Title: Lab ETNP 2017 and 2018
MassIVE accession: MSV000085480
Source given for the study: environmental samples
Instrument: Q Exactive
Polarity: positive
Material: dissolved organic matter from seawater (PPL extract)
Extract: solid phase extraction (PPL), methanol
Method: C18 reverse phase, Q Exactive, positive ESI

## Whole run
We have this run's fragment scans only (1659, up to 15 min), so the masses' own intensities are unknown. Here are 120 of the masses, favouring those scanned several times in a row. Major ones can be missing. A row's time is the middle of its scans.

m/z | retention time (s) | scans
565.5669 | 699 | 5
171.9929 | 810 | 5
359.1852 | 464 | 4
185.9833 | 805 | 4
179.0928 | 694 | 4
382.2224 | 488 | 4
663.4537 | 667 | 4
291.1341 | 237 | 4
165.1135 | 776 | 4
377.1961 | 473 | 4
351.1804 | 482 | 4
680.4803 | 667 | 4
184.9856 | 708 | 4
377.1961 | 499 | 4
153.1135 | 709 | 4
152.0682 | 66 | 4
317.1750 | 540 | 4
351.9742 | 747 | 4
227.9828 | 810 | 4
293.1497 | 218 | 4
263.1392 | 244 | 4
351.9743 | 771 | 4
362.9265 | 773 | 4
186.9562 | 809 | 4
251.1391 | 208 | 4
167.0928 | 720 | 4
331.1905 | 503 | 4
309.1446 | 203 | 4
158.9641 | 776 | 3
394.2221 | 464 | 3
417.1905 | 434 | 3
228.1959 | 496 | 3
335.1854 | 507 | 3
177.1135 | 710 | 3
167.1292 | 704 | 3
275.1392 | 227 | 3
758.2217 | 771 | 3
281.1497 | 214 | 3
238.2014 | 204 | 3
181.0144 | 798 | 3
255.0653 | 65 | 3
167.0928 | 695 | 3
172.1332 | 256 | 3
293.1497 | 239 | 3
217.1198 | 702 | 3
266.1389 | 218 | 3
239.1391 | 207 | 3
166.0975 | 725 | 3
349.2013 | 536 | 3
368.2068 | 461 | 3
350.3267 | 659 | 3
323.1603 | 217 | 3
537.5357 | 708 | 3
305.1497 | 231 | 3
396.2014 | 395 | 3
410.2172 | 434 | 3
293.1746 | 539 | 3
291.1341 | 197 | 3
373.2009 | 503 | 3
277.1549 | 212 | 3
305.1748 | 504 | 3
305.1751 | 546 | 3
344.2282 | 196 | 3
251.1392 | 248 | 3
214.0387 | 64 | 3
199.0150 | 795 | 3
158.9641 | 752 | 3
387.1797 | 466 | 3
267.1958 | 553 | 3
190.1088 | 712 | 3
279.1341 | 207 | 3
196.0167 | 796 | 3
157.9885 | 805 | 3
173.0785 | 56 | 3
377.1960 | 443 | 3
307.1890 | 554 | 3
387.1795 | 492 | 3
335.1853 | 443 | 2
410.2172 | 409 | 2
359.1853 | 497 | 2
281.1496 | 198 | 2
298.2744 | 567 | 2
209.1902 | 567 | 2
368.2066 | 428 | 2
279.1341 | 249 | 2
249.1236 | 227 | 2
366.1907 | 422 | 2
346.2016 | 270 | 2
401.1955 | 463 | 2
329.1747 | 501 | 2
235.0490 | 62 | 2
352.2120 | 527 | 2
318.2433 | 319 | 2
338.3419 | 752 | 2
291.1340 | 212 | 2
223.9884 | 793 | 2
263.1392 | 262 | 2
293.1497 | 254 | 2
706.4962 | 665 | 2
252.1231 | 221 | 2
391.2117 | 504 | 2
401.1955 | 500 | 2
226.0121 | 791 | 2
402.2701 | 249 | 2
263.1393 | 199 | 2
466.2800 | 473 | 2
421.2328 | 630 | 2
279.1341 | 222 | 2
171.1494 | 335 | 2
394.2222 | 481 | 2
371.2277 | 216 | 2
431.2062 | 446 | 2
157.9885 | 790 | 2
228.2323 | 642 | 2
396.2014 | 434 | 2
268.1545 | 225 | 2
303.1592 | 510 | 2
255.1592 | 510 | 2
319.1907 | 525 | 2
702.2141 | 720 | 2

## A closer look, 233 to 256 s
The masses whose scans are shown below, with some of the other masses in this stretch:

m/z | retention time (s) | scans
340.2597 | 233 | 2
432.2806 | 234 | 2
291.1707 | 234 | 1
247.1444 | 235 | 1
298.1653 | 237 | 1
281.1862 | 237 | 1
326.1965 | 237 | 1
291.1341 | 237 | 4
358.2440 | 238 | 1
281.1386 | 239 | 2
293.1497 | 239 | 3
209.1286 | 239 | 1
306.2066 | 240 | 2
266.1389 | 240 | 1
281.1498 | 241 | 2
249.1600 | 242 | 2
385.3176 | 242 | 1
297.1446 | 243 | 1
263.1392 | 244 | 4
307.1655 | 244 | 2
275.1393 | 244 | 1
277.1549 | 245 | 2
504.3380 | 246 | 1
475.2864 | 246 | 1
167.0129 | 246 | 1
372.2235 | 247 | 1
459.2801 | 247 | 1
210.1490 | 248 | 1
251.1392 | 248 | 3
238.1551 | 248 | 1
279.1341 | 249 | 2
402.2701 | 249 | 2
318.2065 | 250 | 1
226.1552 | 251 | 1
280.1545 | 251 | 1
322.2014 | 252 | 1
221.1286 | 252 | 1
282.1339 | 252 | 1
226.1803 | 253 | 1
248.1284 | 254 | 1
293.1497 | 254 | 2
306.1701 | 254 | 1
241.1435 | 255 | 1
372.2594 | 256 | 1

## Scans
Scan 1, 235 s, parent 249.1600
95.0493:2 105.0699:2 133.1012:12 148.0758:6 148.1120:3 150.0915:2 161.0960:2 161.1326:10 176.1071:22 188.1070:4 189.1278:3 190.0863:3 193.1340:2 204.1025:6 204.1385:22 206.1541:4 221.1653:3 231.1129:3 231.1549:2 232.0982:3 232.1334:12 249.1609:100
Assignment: The ion is C14H21N2O2+. Confidence 1.00.
Peak formulas, by exact mass:
- 95.0493 C6H7O+
- 105.0699 C8H9+
- 133.1012 C10H13+
- 148.0758 C9H10NO+
- 148.1120 C10H14N+
- 150.0915 C9H12NO+
- 161.0960 C11H13O+
- 161.1326 C12H17+
- 176.1071 C11H14NO+
- 188.1070 C12H14NO+
- 189.1278 C13H17O+
- 190.0863 C11H12NO2+
- 193.1340 C11H17N2O+
- 204.1025 C12H14NO2+
- 204.1385 C13H18NO+
- 206.1541 C13H20NO+
- 221.1653 C13H21N2O+
- 232.1334 C14H18NO2+
- 249.1609 C14H21N2O2+ (precursor)

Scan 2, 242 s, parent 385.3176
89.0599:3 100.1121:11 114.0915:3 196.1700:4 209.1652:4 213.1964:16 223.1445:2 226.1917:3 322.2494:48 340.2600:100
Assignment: Neutral losses: C2H7N to 340.2600. Formula candidates: C20H41N4O3+ 0.77. If right, neutral C20H40N4O3, [M+H]+. Under C20H41N4O3+: assigned ions: 340.2600 C18H34N3O3+, 322.2494 C18H32N3O2+, 213.1964 C12H25N2O+, 209.1652 C12H21N2O+, 100.1121 C6H14N+.

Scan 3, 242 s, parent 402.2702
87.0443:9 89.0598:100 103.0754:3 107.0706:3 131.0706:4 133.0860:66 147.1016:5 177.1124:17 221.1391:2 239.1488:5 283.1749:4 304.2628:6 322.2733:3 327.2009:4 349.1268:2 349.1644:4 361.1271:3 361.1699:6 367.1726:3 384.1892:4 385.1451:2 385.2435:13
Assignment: C17H40NO9+; most likely C17H36O9 as [M+NH4]+. No structure assigned. Confidence 0.96.
Peak formulas, by exact mass:
- 87.0443 C4H7O2+
- 89.0598 C4H9O2+
- 131.0706 C6H11O3+
- 133.0860 C6H13O3+
- 147.1016 C7H15O3+
- 177.1124 C8H17O4+
- 239.1488 C10H23O6+
- 283.1749 C12H27O7+
- 385.2435 C17H37O9+

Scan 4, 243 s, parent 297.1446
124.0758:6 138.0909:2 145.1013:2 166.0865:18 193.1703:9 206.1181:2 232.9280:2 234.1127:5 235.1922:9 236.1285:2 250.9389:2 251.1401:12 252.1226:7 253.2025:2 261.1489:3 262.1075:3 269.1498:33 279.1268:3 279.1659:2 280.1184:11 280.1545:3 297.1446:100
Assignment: Best ion formula, uncertain: C14H21N2O5+. Confidence 0.67.
Peak formulas, by exact mass:
- 124.0758 C7H10NO+
- 138.0909 C8H12NO+
- 145.1013 C11H13+
- 166.0865 C9H12NO2+
- 206.1181 C12H16NO2+
- 234.1127 C13H16NO3+
- 236.1285 C13H18NO3+
- 251.1401 C13H19N2O3+
- 252.1226 C13H18NO4+
- 262.1075 C14H16NO4+
- 269.1498 C13H21N2O4+
- 280.1184 C14H18NO5+
- 297.1446 C14H21N2O5+ (precursor)

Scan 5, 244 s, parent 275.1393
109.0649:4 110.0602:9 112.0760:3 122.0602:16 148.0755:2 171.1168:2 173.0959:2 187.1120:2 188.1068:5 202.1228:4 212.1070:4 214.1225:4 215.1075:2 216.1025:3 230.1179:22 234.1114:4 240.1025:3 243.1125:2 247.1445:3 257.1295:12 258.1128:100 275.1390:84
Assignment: The ion is C15H19N2O3+. Confidence 1.00.
Peak formulas, by exact mass:
- 110.0602 C6H8NO+
- 122.0602 C7H8NO+
- 188.1068 C12H14NO+
- 202.1228 C13H16NO+
- 230.1179 C14H16NO2+
- 257.1295 C15H17N2O2+
- 258.1128 C15H16NO3+
- 275.1390 C15H19N2O3+ (precursor)

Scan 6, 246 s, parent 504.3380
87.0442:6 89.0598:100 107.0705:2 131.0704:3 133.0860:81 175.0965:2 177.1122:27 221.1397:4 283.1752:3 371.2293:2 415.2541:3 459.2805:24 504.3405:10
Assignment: [M+NH4]+ of C22H46O11; best candidate, uncertain: CCOCCOCCOCCOCCOCCOCCOCCOCCOCCOCCO. Confidence 0.64.
Peak formulas, by exact mass:
- 87.0442 C4H7O2+
- 89.0598 C4H9O2+
- 133.0860 C6H13O3+
- 177.1122 C8H17O4+
- 459.2805 C20H43O11+
- 504.3405 C22H50NO11+ (precursor)
Structure candidates for C22H46O11 [M+NH4]+, most likely first:
- 0.64 CCOCCOCCOCCOCCOCCOCCOCCOCCOCCOCCO
- 0.03 OCCOCCOCCOCCOCCCCOCCOCCOCCOCCOCCO
- 0.33 something else

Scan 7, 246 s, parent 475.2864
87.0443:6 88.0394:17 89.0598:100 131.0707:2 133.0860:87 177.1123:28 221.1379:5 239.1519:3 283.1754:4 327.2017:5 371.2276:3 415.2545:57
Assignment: [M+NH4]+ of C19H39NO11, probably NC(=O)OCCOCCOCCOCCOCCOCCOCCOCCOCCO. Confidence 0.73.
Peak formulas, by exact mass:
- 87.0443 C4H7O2+
- 88.0394 C3H6NO2+
- 89.0598 C4H9O2+ from *CCOCCO
- 133.0860 C6H13O3+ from *CCOCCOCCO
- 177.1123 C8H17O4+ from *CCOCCOCCOCCO
- 221.1379 C10H21O5+ from *CCOCCOCCOCCOCCO
- 327.2017 C14H31O8+ from *OCCOCCOCCOCCOCCOCCOCCO
- 415.2545 C18H39O10+ from *OCCOCCOCCOCCOCCOCCOCCOCCOCCO
Structure candidates for C19H39NO11 [M+NH4]+, most likely first:
- 0.73 NC(=O)OCCOCCOCCOCCOCCOCCOCCOCCOCCO
- 0.27 something else

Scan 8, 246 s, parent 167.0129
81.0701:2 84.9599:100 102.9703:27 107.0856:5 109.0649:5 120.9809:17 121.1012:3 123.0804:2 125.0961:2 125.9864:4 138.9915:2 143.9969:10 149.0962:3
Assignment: Reads as inorganic or metal-containing ion. Confidence 0.80.

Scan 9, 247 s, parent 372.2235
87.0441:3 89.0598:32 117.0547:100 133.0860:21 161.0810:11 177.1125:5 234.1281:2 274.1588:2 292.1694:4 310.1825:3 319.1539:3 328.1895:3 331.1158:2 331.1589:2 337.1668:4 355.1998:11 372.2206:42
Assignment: [M+NH4]+ of C15H30O9, probably COC(=O)COCCOCCOCCOCCOCCOCCO. Confidence 0.72.
Peak formulas, by exact mass:
- 89.0598 C4H9O2+ from *CCOCCO
- 117.0547 C5H9O3+
- 133.0860 C6H13O3+ from *CCOCCOCCO
- 161.0810 C7H13O4+
- 177.1125 C8H17O4+ from *CCOCCOCCOCCO
- 372.2206 C15H34NO9+ (precursor)
Structure candidates for C15H30O9 [M+NH4]+, most likely first:
- 0.72 COC(=O)COCCOCCOCCOCCOCCOCCO
- 0.05 O=C(O)CCOCCOCCOCCOCCOCCOCCO
- 0.23 something else

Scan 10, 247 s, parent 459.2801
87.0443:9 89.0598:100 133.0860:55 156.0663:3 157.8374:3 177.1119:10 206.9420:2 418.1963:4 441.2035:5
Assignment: decaethylene glycol, OCCOCCOCCOCCOCCOCCOCCOCCOCCOCCO; C20H42O11, [M+H]+. No standard was run. Confidence 0.91.
Peak formulas, by exact mass:
- 87.0443 C4H7O2+
- 89.0598 C4H9O2+ from *CCOCCO
- 133.0860 C6H13O3+ from *CCOCCOCCO
- 177.1119 C8H17O4+ from *CCOCCOCCOCCO
Structure candidates for C20H42O11 [M+H]+, most likely first:
- 0.91 decaethylene glycol, OCCOCCOCCOCCOCCOCCOCCOCCOCCOCCO
- 0.09 something else

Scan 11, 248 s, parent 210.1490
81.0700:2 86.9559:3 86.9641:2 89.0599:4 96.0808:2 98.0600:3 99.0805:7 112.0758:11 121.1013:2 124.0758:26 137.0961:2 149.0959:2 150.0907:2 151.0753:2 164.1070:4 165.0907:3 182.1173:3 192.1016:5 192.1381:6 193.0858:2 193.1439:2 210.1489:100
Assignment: The ion is C12H20NO2+. Confidence 1.00.
Peak formulas, by exact mass:
- 81.0700 C6H9+
- 96.0808 C6H10N+
- 98.0600 C5H8NO+
- 99.0805 C6H11O+
- 112.0758 C6H10NO+
- 121.1013 C9H13+
- 124.0758 C7H10NO+
- 137.0961 C9H13O+
- 149.0959 C10H13O+
- 150.0907 C9H12NO+
- 151.0753 C9H11O2+
- 164.1070 C10H14NO+
- 165.0907 C10H13O2+
- 182.1173 C10H16NO2+
- 192.1381 C12H18NO+
- 210.1489 C12H20NO2+ (precursor)

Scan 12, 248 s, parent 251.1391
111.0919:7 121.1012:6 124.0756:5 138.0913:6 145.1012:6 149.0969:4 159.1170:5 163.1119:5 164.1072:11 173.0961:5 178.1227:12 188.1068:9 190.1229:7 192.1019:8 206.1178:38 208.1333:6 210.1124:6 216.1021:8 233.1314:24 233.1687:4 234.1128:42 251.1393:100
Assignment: C13H19N2O3+; most likely C13H18N2O3 as [M+H]+. No structure assigned. Confidence 0.71.
Peak formulas, by exact mass:
- 111.0919 C6H11N2+
- 121.1012 C9H13+
- 124.0756 C7H10NO+
- 138.0913 C8H12NO+
- 145.1012 C11H13+
- 149.0969 C10H13O+
- 159.1170 C12H15+
- 163.1119 C11H15O+
- 164.1072 C10H14NO+
- 173.0961 C12H13O+
- 178.1227 C11H16NO+
- 188.1068 C12H14NO+
- 190.1229 C12H16NO+
- 192.1019 C11H14NO2+
- 206.1178 C12H16NO2+
- 208.1333 C12H18NO2+
- 210.1124 C11H16NO3+
- 216.1021 C13H14NO2+
- 234.1128 C13H16NO3+
- 251.1393 C13H19N2O3+ (precursor)

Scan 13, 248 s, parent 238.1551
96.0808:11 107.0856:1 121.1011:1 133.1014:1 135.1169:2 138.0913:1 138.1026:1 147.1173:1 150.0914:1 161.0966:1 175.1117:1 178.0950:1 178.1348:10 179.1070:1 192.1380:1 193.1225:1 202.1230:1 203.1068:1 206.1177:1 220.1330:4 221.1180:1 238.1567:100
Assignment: Best ion formula, uncertain: C12H20N3O2+. Confidence 0.79.
Peak formulas, by exact mass:
- 96.0808 C6H10N+
- 107.0856 C8H11+
- 121.1011 C9H13+
- 133.1014 C10H13+
- 135.1169 C10H15+
- 138.0913 C8H12NO+
- 138.1026 C7H12N3+
- 147.1173 C11H15+
- 150.0914 C9H12NO+
- 161.0966 C11H13O+
- 178.1348 C10H16N3+
- 179.1070 C11H15O2+
- 238.1567 C12H20N3O2+ (precursor)

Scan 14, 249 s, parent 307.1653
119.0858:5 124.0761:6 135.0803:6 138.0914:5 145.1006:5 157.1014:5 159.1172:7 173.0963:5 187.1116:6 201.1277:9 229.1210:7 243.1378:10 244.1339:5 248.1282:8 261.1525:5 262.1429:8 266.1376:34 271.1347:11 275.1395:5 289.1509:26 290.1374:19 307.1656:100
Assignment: Best ion formula, uncertain: C16H23N2O4+.

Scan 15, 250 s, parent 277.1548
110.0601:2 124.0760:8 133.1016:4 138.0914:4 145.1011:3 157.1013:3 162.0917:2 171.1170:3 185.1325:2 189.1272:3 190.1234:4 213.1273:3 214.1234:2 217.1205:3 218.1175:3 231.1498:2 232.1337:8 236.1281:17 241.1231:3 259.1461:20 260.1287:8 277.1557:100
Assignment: The ion is C15H21N2O3+. Confidence 0.99.
Peak formulas, by exact mass:
- 110.0601 C6H8NO+
- 124.0760 C7H10NO+
- 133.1016 C10H13+
- 138.0914 C8H12NO+
- 145.1011 C11H13+
- 157.1013 C12H13+
- 162.0917 C10H12NO+
- 171.1170 C13H15+
- 185.1325 C14H17+
- 189.1272 C13H17O+
- 190.1234 C12H16NO+
- 214.1234 C14H16NO+
- 218.1175 C13H16NO2+
- 231.1498 C14H19N2O+
- 232.1337 C14H18NO2+
- 236.1281 C13H18NO3+
- 260.1287 C15H18NO3+
- 277.1557 C15H21N2O3+ (precursor)

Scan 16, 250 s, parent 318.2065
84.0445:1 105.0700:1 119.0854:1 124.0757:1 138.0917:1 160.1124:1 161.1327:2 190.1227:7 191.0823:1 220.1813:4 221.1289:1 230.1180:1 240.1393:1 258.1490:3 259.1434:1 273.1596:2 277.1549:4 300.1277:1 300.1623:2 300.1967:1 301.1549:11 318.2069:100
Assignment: Best ion formula, uncertain: C19H28NO3+.

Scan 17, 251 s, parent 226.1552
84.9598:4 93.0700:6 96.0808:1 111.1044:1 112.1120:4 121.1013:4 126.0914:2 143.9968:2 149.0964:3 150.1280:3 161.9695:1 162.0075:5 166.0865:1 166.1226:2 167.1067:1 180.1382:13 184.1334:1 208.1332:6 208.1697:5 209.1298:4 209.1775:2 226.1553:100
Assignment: Best ion formula, uncertain: C11H20N3O2+. Another ion of the same compound would help confirm this.

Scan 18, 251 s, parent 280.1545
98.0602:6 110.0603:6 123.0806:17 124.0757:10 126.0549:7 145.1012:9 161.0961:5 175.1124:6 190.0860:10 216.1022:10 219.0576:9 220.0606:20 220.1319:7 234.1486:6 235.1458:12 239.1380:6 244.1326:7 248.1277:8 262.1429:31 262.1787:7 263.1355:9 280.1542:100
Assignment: The ion is C15H22NO4+. Confidence 0.98.
Peak formulas, by exact mass:
- 98.0602 C5H8NO+
- 110.0603 C6H8NO+
- 123.0806 C8H11O+
- 124.0757 C7H10NO+
- 126.0549 C6H8NO2+
- 145.1012 C11H13+
- 161.0961 C11H13O+
- 175.1124 C12H15O+
- 190.0860 C11H12NO2+
- 216.1022 C13H14NO2+
- 234.1486 C14H20NO2+
- 244.1326 C15H18NO2+
- 248.1277 C14H18NO3+
- 280.1542 C15H22NO4+ (precursor)

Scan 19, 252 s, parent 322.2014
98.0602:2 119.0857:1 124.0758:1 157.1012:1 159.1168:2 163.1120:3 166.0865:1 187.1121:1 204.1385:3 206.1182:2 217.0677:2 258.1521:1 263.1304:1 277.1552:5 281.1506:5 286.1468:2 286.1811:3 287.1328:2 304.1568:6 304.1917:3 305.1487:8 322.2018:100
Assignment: Best ion formula, uncertain: C18H28NO4+.

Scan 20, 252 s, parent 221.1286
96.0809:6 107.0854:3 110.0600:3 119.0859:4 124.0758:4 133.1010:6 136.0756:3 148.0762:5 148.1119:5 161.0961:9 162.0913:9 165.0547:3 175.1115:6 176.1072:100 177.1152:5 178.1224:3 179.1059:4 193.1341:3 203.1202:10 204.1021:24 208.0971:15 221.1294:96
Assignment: The ion is C12H17N2O2+. Confidence 0.97.
Peak formulas, by exact mass:
- 96.0809 C6H10N+
- 119.0859 C9H11+
- 124.0758 C7H10NO+
- 133.1010 C10H13+
- 148.0762 C9H10NO+
- 148.1119 C10H14N+
- 161.0961 C11H13O+
- 162.0913 C10H12NO+
- 176.1072 C11H14NO+
- 204.1021 C12H14NO2+
- 221.1294 C12H17N2O2+ (precursor)

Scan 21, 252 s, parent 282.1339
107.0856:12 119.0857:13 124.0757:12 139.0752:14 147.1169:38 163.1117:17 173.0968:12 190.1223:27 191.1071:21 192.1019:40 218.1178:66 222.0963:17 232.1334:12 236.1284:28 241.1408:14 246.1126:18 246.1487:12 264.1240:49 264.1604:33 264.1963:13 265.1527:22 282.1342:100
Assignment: The ion is C14H20NO5+. Confidence 0.99.
Peak formulas, by exact mass:
- 107.0856 C8H11+
- 119.0857 C9H11+
- 124.0757 C7H10NO+
- 139.0752 C8H11O2+
- 147.1169 C11H15+
- 163.1117 C11H15O+
- 173.0968 C12H13O+
- 190.1223 C12H16NO+
- 191.1071 C12H15O2+
- 192.1019 C11H14NO2+
- 218.1178 C13H16NO2+
- 236.1284 C13H18NO3+
- 246.1126 C14H16NO3+
- 264.1240 C14H18NO4+
- 282.1342 C14H20NO5+ (precursor)

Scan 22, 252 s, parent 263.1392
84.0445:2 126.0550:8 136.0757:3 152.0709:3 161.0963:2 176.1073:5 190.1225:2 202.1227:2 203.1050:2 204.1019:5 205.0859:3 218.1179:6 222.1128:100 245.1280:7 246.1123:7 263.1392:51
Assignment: The ion is C14H19N2O3+. Confidence 0.99.
Peak formulas, by exact mass:
- 126.0550 C6H8NO2+
- 176.1073 C11H14NO+
- 204.1019 C12H14NO2+
- 218.1179 C13H16NO2+
- 222.1128 C12H16NO3+
- 245.1280 C14H17N2O2+
- 246.1123 C14H16NO3+
- 263.1392 C14H19N2O3+ (precursor)

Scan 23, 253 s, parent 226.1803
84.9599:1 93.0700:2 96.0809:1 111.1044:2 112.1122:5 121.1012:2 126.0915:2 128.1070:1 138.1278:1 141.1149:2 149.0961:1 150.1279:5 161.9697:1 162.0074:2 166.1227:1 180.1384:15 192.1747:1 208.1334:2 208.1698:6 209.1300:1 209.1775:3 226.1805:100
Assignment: C13H24NO2+; most likely C13H23NO2 as [M+H]+. No structure assigned. Confidence 0.95.
Peak formulas, by exact mass:
- 93.0700 C7H9+
- 96.0809 C6H10N+
- 112.1122 C7H14N+
- 121.1012 C9H13+
- 126.0915 C7H12NO+
- 128.1070 C7H14NO+
- 138.1278 C9H16N+
- 149.0961 C10H13O+
- 150.1279 C10H16N+
- 166.1227 C10H16NO+
- 180.1384 C11H18NO+
- 208.1698 C13H22NO+
- 226.1805 C13H24NO2+ (precursor)

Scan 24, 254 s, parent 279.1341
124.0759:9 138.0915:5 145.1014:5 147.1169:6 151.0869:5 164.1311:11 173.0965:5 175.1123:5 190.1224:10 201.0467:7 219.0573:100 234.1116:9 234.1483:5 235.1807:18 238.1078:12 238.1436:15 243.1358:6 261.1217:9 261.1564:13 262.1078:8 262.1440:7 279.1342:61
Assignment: The ion is C14H19N2O4+. A better scan would help confirm this.

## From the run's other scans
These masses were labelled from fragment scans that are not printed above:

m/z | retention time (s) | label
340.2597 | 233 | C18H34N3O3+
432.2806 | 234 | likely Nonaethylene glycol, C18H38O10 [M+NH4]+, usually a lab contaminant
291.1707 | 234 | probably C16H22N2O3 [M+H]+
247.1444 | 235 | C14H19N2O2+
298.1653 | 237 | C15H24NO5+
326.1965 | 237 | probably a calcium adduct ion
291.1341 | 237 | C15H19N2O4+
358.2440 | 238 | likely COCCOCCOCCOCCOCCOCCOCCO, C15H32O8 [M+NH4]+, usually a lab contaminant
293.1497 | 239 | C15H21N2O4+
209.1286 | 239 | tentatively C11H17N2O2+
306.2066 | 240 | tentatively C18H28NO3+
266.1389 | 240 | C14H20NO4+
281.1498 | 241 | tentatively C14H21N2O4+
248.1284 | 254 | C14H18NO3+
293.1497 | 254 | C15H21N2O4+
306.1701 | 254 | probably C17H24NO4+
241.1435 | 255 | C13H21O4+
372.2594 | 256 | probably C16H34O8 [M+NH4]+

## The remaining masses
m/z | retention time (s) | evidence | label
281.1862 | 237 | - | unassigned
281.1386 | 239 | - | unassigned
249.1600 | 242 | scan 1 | C14H21N2O2+
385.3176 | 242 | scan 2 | unassigned
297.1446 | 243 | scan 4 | tentatively C14H21N2O5+
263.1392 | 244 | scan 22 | C14H19N2O3+
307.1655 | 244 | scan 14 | tentatively C16H23N2O4+
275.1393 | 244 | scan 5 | C15H19N2O3+
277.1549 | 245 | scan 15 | C15H21N2O3+
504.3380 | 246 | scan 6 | tentatively CCOCCOCCOCCOCCOCCOCCOCCOCCOCCOCCO, C22H46O11 [M+NH4]+, usually a lab contaminant
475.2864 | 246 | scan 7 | likely NC(=O)OCCOCCOCCOCCOCCOCCOCCOCCOCCO, C19H39NO11 [M+NH4]+, usually a lab contaminant
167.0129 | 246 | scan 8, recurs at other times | probably an inorganic or metal-containing ion (perhaps background, or a peak's tail)
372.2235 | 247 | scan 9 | likely COC(=O)COCCOCCOCCOCCOCCOCCO, C15H30O9 [M+NH4]+, usually a lab contaminant
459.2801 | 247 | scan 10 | decaethylene glycol, C20H42O11 [M+H]+, usually a lab contaminant
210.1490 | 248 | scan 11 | C12H20NO2+
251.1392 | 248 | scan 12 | probably C13H18N2O3 [M+H]+
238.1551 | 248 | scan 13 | tentatively C12H20N3O2+
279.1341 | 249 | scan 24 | probably C14H19N2O4+
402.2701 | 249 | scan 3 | probably C17H36O9 [M+NH4]+
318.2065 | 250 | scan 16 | tentatively C19H28NO3+
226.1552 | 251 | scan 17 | tentatively C11H20N3O2+
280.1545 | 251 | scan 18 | C15H22NO4+
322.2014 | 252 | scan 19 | tentatively C18H28NO4+
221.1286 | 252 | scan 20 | C12H17N2O2+
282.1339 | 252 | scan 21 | C14H20NO5+
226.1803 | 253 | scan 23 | probably C13H23NO2 [M+H]+